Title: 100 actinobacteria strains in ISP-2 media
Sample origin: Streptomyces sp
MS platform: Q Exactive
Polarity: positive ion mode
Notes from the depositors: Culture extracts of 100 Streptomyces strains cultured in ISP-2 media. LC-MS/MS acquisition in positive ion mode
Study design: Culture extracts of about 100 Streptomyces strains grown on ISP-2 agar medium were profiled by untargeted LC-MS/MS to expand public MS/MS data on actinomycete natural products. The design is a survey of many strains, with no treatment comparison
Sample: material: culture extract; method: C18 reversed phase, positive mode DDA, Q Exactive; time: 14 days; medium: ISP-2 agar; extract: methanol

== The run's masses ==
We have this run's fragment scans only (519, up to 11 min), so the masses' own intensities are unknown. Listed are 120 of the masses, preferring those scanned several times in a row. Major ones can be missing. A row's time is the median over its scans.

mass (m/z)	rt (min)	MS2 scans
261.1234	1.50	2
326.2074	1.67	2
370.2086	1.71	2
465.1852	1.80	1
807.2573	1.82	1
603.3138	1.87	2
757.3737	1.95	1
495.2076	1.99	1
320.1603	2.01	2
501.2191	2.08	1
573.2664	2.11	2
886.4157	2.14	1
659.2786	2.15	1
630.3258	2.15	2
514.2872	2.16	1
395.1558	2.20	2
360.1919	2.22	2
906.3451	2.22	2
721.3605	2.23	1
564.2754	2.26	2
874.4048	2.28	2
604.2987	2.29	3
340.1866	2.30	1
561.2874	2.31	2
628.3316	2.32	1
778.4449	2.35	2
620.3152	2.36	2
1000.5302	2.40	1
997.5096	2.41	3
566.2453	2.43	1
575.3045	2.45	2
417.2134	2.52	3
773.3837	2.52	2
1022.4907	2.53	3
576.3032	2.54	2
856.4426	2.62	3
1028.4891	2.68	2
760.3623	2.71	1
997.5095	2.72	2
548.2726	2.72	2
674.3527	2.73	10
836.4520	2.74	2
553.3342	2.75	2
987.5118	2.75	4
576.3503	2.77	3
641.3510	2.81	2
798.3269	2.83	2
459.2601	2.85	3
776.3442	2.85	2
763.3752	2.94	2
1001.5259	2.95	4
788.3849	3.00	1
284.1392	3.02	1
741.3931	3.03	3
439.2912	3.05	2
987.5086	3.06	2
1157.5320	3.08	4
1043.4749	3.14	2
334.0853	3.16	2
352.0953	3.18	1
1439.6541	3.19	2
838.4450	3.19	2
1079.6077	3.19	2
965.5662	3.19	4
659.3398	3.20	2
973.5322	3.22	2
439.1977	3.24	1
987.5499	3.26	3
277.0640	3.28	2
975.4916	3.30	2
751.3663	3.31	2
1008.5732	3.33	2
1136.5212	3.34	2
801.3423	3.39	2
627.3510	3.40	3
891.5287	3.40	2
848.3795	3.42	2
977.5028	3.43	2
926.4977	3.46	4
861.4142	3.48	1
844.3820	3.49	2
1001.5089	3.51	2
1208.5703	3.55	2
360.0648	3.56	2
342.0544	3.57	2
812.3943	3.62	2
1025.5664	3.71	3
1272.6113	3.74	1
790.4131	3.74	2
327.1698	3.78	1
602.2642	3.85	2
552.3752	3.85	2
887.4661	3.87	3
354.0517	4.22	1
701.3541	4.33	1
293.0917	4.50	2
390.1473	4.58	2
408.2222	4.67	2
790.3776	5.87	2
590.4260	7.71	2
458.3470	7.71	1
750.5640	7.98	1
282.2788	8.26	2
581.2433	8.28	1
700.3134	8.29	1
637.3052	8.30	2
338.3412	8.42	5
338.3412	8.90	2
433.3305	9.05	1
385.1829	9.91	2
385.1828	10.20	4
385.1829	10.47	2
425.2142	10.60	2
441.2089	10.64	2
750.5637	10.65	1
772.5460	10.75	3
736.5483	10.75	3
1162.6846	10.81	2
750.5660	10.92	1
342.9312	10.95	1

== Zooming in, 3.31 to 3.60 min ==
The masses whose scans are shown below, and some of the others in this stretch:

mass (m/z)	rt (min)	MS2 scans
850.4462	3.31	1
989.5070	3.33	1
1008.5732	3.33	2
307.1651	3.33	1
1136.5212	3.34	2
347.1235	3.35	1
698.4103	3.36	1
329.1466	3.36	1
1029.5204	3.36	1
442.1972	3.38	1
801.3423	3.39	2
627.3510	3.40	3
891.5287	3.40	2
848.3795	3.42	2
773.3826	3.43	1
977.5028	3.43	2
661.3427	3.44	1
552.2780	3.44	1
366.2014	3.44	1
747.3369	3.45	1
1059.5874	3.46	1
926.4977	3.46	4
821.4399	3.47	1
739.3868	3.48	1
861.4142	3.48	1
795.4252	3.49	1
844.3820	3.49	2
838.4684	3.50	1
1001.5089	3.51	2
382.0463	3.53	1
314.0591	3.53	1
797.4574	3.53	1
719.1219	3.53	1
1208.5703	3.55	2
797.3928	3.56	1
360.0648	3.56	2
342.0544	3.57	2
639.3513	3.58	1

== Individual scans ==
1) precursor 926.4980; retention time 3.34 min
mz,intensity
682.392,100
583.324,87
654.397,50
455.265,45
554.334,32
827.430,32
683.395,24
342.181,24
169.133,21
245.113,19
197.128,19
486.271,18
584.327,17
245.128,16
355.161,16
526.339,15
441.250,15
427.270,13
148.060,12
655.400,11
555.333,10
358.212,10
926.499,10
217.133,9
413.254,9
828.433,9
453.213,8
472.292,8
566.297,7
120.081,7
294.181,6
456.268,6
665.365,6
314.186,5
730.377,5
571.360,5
Assigned ions: 827.430 C40H59N8O11+, 342.181 C19H24N3O3+, 245.113 C10H17N2O5+, 169.133 C9H17N2O+. Tentatively CCC(C)C(NC(=O)C(Cc1ccccc1)NC(=O)C1CCCN1C(=O)C1CCCN1C(=O)C(N)C(C)C)C(=O)NC(CCC(N)=O)C(=O)N1CCCC1C(=O)NC(CCC(=O)O)C(=O)O or a related isomer (C45H67N9O12, [M+H]+).

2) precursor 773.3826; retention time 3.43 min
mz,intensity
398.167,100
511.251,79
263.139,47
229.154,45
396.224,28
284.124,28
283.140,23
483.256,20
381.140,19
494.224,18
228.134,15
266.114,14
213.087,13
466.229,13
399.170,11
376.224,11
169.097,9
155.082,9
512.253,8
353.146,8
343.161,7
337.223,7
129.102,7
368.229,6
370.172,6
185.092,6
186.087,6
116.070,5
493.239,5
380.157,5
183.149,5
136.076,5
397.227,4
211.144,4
Assigned ions: 494.224 C22H32N5O8+, 263.139 C14H19N2O3+, 229.154 C11H21N2O3+. Ion C36H53N8O11+, likely [M+H]+ of C36H52N8O11; structure open.

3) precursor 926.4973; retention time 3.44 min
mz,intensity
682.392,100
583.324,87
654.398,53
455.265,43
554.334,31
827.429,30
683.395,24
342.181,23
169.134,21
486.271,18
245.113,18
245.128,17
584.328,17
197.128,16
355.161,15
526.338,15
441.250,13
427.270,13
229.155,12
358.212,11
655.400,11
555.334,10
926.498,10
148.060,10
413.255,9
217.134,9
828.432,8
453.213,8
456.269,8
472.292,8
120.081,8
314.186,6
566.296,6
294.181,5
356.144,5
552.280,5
Assigned product ions: 827.429 C40H59N8O11+, 342.181 C19H24N3O3+, 245.113 C10H17N2O5+, 169.134 C9H17N2O+. Tentatively CCC(C)C(NC(=O)C(Cc1ccccc1)NC(=O)C1CCCN1C(=O)C1CCCN1C(=O)C(N)C(C)C)C(=O)NC(CCC(N)=O)C(=O)N1CCCC1C(=O)NC(CCC(=O)O)C(=O)O or a related isomer (C45H67N9O12, [M+H]+).

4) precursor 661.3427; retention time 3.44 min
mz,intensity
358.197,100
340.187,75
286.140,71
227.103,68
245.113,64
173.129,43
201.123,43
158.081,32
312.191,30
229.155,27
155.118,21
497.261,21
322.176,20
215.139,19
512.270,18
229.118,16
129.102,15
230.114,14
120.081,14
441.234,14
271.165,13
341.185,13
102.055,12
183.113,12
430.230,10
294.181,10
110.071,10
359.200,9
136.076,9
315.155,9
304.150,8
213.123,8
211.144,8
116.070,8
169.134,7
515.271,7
Fragments with one fitting formula: 158.081 C7H12NO3+, 155.118 C8H15N2O+, 120.081 C8H10N+, 116.070 C5H10NO2+, 102.055 C4H8NO2+.

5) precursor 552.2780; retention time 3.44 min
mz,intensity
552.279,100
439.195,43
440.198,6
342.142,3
Ion C27H39N5NaO6+, likely [M+Na]+ of C27H39N5O6; structure open. Likely class: Polypeptides.
Ranked candidates for C27H39N5O6 [M+Na]+: CCC(C)C(NC(=O)C1CCCN1C(=O)C(Cc1ccccc1)NC(=O)C1CCCN1C(=O)CN)C(=O)O: 48% | CC(C)CC(NC(=O)C1CCCN1C(=O)C(Cc1ccccc1)NC(=O)C1CCCN1C(=O)CN)C(=O)O: 11% | other: 41%

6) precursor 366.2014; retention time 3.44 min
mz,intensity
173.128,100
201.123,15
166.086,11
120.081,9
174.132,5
Assigned ions: 201.123 C9H17N2O3+, 173.128 C8H17N2O2+, 166.086 C9H12NO2+. Tentatively Thr-Val-Phe, CC(C)C(NC(=O)C(N)C(C)O)C(=O)NC(Cc1ccccc1)C(=O)O or a related isomer (C18H27N3O5, [M+H]+). Likely class: Polypeptides.
Ranked candidates for C18H27N3O5 [M+H]+: Thr-Val-Phe, CC(C)C(NC(=O)C(N)C(C)O)C(=O)NC(Cc1ccccc1)C(=O)O: 32% | other: 68%

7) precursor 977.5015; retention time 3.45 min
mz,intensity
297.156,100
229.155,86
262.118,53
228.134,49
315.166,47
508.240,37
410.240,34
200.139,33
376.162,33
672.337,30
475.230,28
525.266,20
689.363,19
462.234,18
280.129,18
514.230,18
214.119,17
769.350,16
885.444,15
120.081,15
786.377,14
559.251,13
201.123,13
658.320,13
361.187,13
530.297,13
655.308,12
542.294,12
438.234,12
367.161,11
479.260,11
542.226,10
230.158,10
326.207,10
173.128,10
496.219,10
Fragments with one fitting formula: 120.081 C8H10N+.

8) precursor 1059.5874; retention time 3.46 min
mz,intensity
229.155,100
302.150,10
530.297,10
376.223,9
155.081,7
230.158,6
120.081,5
Fragment formulas: 302.150 C16H20N3O3+, 229.155 C11H21N2O3+, 155.081 C7H11N2O2+, 120.081 C8H10N+. Composition C54H79N10O12+; not identified further. Likely class: Polypeptides.

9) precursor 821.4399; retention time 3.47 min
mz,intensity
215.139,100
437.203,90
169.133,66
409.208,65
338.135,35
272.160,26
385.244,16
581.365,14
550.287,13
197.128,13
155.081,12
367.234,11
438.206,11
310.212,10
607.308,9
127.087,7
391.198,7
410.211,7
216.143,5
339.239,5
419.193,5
Fragments: 215.139 C10H19N2O3+, 197.128 C10H17N2O2+, 169.133 C9H17N2O+. Ion C38H61N8O12+, likely [M+H]+ of C38H60N8O12; structure open. Likely class: Polypeptides.
Ranked candidates for C38H60N8O12 [M+H]+: CC(C)CC(NC(=O)C(NC(=O)C1CCCN1C(=O)C(CCC(=O)O)NC(=O)C1CCC(=O)N1)C(C)C)C(=O)NCC(=O)N1CCCC1C(=O)NC(C(=O)O)C(C)C (in silico): 20% | other: 80%

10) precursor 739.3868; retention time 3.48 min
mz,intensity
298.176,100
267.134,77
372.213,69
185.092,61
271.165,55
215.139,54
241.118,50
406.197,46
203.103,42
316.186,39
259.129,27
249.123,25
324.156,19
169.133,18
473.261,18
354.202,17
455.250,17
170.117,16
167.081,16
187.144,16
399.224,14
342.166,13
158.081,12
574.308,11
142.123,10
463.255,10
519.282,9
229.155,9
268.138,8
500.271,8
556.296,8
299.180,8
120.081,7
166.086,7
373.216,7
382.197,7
Fragments with one fitting formula: 120.081 C8H10N+. Tentative formulas, best first: C33H59N2O16+, score 0.14.

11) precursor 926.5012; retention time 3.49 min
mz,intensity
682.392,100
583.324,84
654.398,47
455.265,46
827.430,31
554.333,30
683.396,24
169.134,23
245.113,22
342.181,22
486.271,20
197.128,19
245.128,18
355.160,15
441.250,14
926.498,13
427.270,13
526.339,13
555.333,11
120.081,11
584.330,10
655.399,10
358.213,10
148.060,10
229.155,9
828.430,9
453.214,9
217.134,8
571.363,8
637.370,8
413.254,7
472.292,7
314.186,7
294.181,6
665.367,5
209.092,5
Assigned product ions: 827.430 C40H59N8O11+, 342.181 C19H24N3O3+, 245.113 C10H17N2O5+, 169.134 C9H17N2O+. Tentatively CCC(C)C(NC(=O)C(Cc1ccccc1)NC(=O)C1CCCN1C(=O)C1CCCN1C(=O)C(N)C(C)C)C(=O)NC(CCC(N)=O)C(=O)N1CCCC1C(=O)NC(CCC(=O)O)C(=O)O or a related isomer (C45H67N9O12, [M+H]+).

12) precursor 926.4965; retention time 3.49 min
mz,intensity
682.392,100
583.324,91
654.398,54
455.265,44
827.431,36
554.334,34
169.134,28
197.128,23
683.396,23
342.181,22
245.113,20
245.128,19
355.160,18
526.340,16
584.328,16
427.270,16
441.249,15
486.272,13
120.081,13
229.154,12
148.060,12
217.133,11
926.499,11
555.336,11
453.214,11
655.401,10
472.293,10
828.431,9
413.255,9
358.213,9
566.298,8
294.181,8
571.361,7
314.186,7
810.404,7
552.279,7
Peaks explained: 827.431 C40H59N8O11+, 342.181 C19H24N3O3+, 197.128 C10H17N2O2+, 169.134 C9H17N2O+. Tentatively CCC(C)C(NC(=O)C(Cc1ccccc1)NC(=O)C1CCCN1C(=O)C1CCCN1C(=O)C(N)C(C)C)C(=O)NC(CCC(N)=O)C(=O)N1CCCC1C(=O)NC(CCC(=O)O)C(=O)O or a related isomer (C45H67N9O12, [M+H]+).

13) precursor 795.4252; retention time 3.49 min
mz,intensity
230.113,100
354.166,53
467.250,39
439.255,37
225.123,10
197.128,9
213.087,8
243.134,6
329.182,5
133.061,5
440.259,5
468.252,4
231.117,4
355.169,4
Fragments: 243.134 C11H19N2O4+, 230.113 C9H16N3O4+, 225.123 C11H17N2O3+, 213.087 C9H13N2O4+, 197.128 C10H17N2O2+, 133.061 C4H9N2O3+. Ion C36H59N8O12+, likely [M+H]+ of C36H58N8O12; structure open.
Ranked candidates for C36H58N8O12 [M+H]+: CCC(C)C(NC(=O)C(CCC(=O)O)NC(=O)C(CC(C)C)NC(=O)C1CCC(=O)N1)C(=O)NC(C(=O)N1CCCC1C(=O)NC(CC(N)=O)C(=O)O)C(C)C (in silico): 8% | CCC(C)C(NC(=O)C1CCC(=O)N1)C(=O)NC(CCC(=O)O)C(=O)NC(C(=O)NC(C(=O)N1CCCC1C(=O)NC(CC(N)=O)C(=O)O)C(C)C)C(C)CC (in silico): 3% | other: 89%

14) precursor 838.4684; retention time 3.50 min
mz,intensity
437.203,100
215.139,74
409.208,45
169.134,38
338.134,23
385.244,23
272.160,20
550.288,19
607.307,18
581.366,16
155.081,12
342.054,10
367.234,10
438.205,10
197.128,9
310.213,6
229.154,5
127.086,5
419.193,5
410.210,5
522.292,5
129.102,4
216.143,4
Elutes with scan 9, and the two masses fit one molecule, C38H60N8O12, as [M+H]+ there and [M+NH4]+ here. That would make the ion C38H64N9O12+.

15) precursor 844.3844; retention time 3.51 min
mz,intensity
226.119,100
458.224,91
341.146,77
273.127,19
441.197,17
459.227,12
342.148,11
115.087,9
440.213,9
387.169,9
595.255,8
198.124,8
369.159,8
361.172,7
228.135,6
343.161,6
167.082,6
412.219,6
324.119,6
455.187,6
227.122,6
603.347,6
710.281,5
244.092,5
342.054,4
Fragments with one fitting formula: 167.082 C8H11N2O2+, 115.087 C5H11N2O+.

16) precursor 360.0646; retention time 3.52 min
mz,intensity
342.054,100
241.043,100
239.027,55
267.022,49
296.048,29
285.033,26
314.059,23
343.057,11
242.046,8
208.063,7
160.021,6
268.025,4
Losses from the precursor: H2O to 342.054, CH2O2 to 314.059, CH2O2 + H2O to 296.048, C2H5NO2 to 285.033. Assigned ions: 342.054 C16H12N3O4S+, 241.043 C13H9N2OS+, 239.027 C13H7N2OS+. [M+H]+ of C16H13N3O5S, probably Indolokine A8, O=C(O)CNC(=O)C1=NC(C(=O)O)=C(c2c[nH]c3ccccc23)SC1. Likely class: Carboxylic acids and derivatives.
Ranked candidates for C16H13N3O5S [M+H]+: Indolokine A8, O=C(O)CNC(=O)C1=NC(C(=O)O)=C(c2c[nH]c3ccccc23)SC1: 74% | other: 26%

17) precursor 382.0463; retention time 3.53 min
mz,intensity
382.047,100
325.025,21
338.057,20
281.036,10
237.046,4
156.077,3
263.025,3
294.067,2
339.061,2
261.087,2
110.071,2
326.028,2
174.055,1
Elutes with scan 16, and together they fit one molecule, C16H13N3O5S, as [M+H]+ there and [M+Na]+ here. That would make the ion C16H13N3NaO5S+.

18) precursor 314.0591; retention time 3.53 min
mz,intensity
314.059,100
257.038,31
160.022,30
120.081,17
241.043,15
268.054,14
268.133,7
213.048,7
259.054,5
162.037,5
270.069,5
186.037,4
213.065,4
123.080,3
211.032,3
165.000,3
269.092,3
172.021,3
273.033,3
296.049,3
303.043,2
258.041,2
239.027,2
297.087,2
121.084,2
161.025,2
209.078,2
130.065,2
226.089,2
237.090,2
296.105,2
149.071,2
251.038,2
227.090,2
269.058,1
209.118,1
Assigned ions: 268.054 C14H10N3OS+, 257.038 C13H9N2O2S+, 241.043 C13H9N2OS+, 160.022 C9H6NS+. Ion formula probably C15H12N3O3S+.

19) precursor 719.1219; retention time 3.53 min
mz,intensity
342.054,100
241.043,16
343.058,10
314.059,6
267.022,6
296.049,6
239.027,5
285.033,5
Elutes with scan 16, and together they fit one molecule, C16H13N3O5S, as [M+H]+ there and [2M+H]+ here. That would make the ion C32H27N6O10S2+.

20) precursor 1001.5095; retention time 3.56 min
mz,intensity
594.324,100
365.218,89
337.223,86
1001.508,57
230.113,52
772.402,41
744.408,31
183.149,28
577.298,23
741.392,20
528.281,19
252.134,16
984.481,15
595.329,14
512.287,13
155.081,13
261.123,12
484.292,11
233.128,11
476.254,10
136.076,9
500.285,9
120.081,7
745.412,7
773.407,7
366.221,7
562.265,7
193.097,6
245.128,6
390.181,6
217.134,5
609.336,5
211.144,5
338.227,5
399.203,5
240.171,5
Losses from the precursor: NH3 to 984.481. Fragment formulas: 984.481 C50H66N9O12+, 252.134 C12H18N3O3+, 230.113 C9H16N3O4+, 183.149 C10H19N2O+. Tentatively CCC(C)C(NC(=O)C1CCCN1C(=O)CNC(=O)C1CCCN1C(=O)C(Cc1ccccc1)NC(=O)C1CCCN1C(=O)C(N)Cc1ccc(O)cc1)C(=O)N1CCCC1C(=O)NC(CC(N)=O)C(=O)O or a related isomer (C50H68N10O12, [M+H]+). Likely class: Carboxylic acids and derivatives.
Ranked candidates for C50H68N10O12 [M+H]+: CCC(C)C(NC(=O)C1CCCN1C(=O)CNC(=O)C1CCCN1C(=O)C(Cc1ccccc1)NC(=O)C1CCCN1C(=O)C(N)Cc1ccc(O)cc1)C(=O)N1CCCC1C(=O)NC(CC(N)=O)C(=O)O: 38% | other: 62%

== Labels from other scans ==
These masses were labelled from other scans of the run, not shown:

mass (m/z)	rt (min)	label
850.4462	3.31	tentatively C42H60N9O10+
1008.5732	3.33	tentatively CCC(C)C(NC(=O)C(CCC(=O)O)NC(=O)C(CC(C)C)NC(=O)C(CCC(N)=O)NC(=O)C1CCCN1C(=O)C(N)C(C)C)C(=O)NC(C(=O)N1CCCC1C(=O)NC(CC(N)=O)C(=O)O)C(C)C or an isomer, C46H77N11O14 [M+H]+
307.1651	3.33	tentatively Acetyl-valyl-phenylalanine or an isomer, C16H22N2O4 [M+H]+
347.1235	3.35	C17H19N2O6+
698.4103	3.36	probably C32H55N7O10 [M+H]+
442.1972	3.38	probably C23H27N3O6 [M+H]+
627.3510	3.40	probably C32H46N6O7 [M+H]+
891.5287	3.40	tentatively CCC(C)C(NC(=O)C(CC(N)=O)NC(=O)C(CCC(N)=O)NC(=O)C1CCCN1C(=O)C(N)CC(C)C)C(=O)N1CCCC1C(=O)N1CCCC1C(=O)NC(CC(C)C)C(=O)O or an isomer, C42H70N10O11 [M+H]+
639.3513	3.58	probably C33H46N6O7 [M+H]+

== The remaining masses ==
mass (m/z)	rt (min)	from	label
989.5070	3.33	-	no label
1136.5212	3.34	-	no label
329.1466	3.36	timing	probably [M+Na]+ of the molecule that gives 307.1651 (tentatively Acetyl-valyl-phenylalanine or an isomer)
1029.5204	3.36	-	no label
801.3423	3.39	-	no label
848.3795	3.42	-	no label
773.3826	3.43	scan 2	probably C36H52N8O11 [M+H]+
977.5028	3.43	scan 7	no label
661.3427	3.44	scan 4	no label
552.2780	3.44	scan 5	probably C27H39N5O6 [M+Na]+
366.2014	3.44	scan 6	tentatively Thr-Val-Phe or an isomer, C18H27N3O5 [M+H]+
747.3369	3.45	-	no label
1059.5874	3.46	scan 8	C54H79N10O12+
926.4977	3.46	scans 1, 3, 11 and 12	tentatively CCC(C)C(NC(=O)C(Cc1ccccc1)NC(=O)C1CCCN1C(=O)C1CCCN1C(=O)C(N)C(C)C)C(=O)NC(CCC(N)=O)C(=O)N1CCCC1C(=O)NC(CCC(=O)O)C(=O)O or an isomer, C45H67N9O12 [M+H]+
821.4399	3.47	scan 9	probably C38H60N8O12 [M+H]+
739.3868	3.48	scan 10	no label
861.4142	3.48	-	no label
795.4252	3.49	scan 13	probably C36H58N8O12 [M+H]+
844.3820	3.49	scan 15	no label
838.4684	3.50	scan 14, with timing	probably [M+NH4]+ of the molecule that gives 821.4399 (C38H60N8O12)
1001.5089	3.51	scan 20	tentatively CCC(C)C(NC(=O)C1CCCN1C(=O)CNC(=O)C1CCCN1C(=O)C(Cc1ccccc1)NC(=O)C1CCCN1C(=O)C(N)Cc1ccc(O)cc1)C(=O)N1CCCC1C(=O)NC(CC(N)=O)C(=O)O or an isomer, C50H68N10O12 [M+H]+
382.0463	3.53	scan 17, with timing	probably [M+Na]+ of the molecule that gives 360.0648 (likely Indolokine A8)
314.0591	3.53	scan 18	tentatively C15H12N3O3S+
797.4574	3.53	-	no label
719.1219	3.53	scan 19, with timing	probably [2M+H]+ of the molecule that gives 360.0648 (likely Indolokine A8)
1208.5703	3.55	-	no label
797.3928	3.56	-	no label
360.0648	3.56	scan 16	likely Indolokine A8, C16H13N3O5S [M+H]+
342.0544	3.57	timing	probably [M+H-H2O]+ of the molecule that gives 360.0648 (likely Indolokine A8)

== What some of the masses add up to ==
- At 3.33 min, 2 masses probably come from one molecule, tentatively Acetyl-valyl-phenylalanine or an isomer (C16H22N2O4): 307.1651 [M+H]+ and 329.1466 [M+Na]+.
- At 3.47 min, 2 masses probably come from one molecule, C38H60N8O12: 821.4399 [M+H]+ and 838.4684 [M+NH4]+.
- At 3.56 min, 4 masses probably come from one molecule, likely Indolokine A8 (C16H13N3O5S): 360.0648 [M+H]+, 382.0463 [M+Na]+, 342.0544 [M+H-H2O]+ and 719.1219 [2M+H]+.